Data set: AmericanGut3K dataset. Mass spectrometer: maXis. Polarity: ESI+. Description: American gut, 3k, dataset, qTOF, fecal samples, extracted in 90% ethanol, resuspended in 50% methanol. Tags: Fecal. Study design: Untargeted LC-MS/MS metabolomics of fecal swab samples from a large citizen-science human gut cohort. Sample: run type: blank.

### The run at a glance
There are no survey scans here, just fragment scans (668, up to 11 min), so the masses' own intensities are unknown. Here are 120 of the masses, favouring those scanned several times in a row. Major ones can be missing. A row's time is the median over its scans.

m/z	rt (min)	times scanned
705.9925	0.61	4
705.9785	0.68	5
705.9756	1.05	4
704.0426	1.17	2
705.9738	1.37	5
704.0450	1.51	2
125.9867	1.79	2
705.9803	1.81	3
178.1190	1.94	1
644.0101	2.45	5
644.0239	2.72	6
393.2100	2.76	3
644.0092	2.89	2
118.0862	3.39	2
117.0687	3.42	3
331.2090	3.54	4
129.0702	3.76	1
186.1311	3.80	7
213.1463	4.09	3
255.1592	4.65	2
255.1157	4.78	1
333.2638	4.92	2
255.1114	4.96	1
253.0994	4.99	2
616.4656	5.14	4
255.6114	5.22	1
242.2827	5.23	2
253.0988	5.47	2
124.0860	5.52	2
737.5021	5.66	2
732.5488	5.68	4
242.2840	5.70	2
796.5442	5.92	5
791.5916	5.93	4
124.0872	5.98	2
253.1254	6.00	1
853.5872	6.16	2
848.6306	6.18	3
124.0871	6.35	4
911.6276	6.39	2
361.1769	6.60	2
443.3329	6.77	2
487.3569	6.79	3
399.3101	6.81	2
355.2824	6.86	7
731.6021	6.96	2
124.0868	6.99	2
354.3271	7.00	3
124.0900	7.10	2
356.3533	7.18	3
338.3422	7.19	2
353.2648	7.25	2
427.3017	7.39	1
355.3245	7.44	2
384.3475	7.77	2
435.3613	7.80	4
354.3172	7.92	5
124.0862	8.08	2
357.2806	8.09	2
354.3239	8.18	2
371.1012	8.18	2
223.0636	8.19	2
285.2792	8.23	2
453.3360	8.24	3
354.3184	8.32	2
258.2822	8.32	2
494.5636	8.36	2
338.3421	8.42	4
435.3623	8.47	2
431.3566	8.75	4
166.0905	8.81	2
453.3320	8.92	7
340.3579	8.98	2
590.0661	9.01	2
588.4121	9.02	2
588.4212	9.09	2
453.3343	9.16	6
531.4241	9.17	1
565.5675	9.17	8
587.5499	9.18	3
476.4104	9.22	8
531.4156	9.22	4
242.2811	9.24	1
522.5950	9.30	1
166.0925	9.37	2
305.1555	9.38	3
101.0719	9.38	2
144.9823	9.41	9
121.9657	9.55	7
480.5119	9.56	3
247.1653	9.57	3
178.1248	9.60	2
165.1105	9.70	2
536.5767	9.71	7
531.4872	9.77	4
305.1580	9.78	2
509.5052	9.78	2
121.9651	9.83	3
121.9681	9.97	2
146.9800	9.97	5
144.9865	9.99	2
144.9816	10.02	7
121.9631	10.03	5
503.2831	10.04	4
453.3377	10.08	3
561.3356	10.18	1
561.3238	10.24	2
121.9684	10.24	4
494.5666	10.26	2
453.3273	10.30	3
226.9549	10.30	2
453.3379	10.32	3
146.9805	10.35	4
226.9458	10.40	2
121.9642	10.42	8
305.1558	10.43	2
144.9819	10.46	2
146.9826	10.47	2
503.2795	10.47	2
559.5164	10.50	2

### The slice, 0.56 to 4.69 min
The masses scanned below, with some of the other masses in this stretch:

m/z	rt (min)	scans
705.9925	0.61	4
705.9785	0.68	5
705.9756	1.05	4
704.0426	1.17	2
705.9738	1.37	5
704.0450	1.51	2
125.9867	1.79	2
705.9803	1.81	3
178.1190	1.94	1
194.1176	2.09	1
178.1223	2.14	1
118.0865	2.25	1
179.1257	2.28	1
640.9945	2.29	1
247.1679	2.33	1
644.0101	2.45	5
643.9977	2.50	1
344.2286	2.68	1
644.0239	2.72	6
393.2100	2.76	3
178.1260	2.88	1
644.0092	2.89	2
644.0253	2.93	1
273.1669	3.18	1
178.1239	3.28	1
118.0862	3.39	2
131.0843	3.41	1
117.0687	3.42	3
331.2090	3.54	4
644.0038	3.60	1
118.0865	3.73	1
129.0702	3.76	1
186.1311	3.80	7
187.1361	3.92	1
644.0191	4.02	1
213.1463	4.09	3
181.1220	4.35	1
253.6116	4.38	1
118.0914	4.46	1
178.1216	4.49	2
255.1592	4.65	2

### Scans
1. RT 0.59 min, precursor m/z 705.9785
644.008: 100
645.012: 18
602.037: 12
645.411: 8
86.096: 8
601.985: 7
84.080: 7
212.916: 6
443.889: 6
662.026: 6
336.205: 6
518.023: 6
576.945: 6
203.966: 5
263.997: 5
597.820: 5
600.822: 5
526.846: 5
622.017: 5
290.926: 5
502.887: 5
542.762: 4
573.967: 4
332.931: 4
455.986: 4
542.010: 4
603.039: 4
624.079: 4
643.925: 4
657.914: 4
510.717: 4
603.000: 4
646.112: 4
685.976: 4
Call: Fragments with one fitting formula: 86.096 C5H12N+, 84.080 C5H10N+. No confident formula. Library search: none.

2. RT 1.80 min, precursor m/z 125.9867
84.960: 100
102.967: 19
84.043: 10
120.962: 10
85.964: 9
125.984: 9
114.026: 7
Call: Probably not a sample metabolite as such: calcium adduct ion, CaC3H4NO2+. This scan alone may not settle the call.

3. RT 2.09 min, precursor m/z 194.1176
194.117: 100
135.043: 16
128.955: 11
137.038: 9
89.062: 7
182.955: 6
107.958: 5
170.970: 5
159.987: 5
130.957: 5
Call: Best ion formula, uncertain: C11H16NO2+.

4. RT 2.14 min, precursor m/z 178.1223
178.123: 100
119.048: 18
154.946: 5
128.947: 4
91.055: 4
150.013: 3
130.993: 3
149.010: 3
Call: Assigned product ions: 119.048 C8H7O+, 91.055 C7H7+. Composition C11H16NO+; not identified further.

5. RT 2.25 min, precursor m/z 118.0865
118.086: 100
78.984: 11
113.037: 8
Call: Best ion formula, uncertain: C5H12NO2+. This scan alone may not settle the call.

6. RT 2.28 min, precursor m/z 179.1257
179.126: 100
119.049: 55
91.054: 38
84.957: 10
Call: Best ion formula, uncertain: C11H16NO+. What was isolated is the M+1 isotope of that ion.

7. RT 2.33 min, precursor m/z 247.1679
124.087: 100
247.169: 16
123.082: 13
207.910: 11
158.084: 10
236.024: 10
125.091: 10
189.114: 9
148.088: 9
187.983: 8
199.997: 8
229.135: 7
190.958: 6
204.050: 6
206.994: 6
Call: Best ion formula, uncertain: C12H19N6+. This scan alone may not settle the call.

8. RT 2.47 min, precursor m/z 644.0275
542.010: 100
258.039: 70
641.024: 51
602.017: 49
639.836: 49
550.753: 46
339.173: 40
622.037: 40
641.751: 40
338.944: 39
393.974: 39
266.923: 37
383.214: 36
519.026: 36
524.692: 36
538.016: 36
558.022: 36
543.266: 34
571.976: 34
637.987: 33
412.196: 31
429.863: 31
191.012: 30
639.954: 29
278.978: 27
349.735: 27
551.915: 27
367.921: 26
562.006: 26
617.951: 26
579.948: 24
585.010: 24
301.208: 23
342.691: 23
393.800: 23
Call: Losses from the precursor: C2H2O to 602.017. Best ion formula, uncertain: C28H15NNaO16+.

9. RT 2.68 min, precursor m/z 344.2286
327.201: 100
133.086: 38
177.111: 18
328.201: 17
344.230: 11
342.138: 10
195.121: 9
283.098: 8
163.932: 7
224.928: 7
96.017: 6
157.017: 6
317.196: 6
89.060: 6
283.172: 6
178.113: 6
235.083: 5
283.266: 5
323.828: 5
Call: Losses from the precursor: NH3 to 327.201. Best ion formula, uncertain: C14H34NO8+. This spectrum alone may not be enough to confirm it.
Candidates for C14H30O8 [M+NH4]+, with the chance of each: heptaethylene glycol, OCCOCCOCCOCCOCCOCCOCCO (0.42); none of these (0.58)

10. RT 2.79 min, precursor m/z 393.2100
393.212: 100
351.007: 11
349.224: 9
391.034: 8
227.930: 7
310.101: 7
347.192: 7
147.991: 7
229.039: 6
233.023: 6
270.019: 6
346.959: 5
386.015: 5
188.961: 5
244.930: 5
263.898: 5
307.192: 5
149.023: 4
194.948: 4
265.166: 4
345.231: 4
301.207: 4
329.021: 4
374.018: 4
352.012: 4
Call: Composition C16H34NaO9+; not identified further. Another ion of the same compound would help confirm this.

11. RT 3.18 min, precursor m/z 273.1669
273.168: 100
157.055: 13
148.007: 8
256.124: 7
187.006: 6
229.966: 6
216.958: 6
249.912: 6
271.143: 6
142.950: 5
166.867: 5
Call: Best ion formula, uncertain: C12H26NaO5+. This scan alone may not settle the call.

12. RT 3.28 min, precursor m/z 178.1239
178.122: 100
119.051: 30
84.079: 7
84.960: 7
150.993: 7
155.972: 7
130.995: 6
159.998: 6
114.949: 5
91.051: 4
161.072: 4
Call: Losses from the precursor: C3H9N to 119.051. Composition C11H16NO+; not identified further. This scan alone may not settle the call.

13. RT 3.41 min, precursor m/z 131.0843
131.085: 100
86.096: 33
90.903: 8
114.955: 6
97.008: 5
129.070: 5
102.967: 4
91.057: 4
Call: Fragments with one fitting formula: 129.070 C10H9+. No confident formula. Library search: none.

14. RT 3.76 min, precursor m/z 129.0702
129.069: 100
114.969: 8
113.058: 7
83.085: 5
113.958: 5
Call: Best ion formula, uncertain: C10H9+.

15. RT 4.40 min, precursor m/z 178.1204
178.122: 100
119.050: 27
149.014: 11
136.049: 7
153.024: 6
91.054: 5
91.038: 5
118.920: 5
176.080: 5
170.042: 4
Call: No confident formula. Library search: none.

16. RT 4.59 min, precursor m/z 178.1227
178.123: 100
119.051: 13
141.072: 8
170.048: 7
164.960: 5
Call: Best ion formula, uncertain: C11H16NO+.

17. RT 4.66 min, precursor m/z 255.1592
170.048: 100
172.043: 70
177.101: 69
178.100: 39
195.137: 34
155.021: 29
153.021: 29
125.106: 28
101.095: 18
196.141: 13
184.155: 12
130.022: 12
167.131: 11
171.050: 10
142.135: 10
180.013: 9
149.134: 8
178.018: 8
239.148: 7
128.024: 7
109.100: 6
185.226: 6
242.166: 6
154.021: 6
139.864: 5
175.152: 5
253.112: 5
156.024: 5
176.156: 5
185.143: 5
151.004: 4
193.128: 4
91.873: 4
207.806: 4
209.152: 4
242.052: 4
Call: Losses from the precursor: C2H4O2 to 195.137. Best ion formula, uncertain: C14H23O4+. This scan alone may not settle the call. Some main peaks are unassigned, so the spectrum may be mixed.

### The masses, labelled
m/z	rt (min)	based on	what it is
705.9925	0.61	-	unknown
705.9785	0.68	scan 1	unknown
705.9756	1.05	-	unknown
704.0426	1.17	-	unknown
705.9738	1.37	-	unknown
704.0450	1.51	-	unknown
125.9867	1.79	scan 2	probably a calcium adduct ion
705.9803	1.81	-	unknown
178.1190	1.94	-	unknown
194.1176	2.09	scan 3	tentatively C11H16NO2+
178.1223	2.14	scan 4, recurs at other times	C11H16NO+ (perhaps background, or a peak's tail)
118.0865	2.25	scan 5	tentatively C5H12NO2+
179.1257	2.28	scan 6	perhaps an isotope peak of C11H16NO+
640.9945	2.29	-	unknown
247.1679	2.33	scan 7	tentatively C12H19N6+
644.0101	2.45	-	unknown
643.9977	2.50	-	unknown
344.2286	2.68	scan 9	tentatively C14H34NO8+
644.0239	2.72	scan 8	tentatively C28H15NNaO16+
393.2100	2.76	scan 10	probably C16H34NaO9+
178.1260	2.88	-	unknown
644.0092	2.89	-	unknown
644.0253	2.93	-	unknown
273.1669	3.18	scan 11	tentatively C12H26NaO5+
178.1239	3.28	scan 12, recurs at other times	probably C11H16NO+ (perhaps background, or a peak's tail)
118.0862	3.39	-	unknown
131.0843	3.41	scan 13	unknown
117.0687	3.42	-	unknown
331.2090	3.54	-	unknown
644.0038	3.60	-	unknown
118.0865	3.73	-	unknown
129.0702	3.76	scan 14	tentatively C10H9+
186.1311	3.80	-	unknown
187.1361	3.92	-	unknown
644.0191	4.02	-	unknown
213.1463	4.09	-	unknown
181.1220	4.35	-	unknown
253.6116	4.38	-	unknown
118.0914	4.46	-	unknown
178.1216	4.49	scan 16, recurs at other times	tentatively C11H16NO+ (perhaps background, or a peak's tail)
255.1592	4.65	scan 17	tentatively C14H23O4+ (the spectrum may be mixed)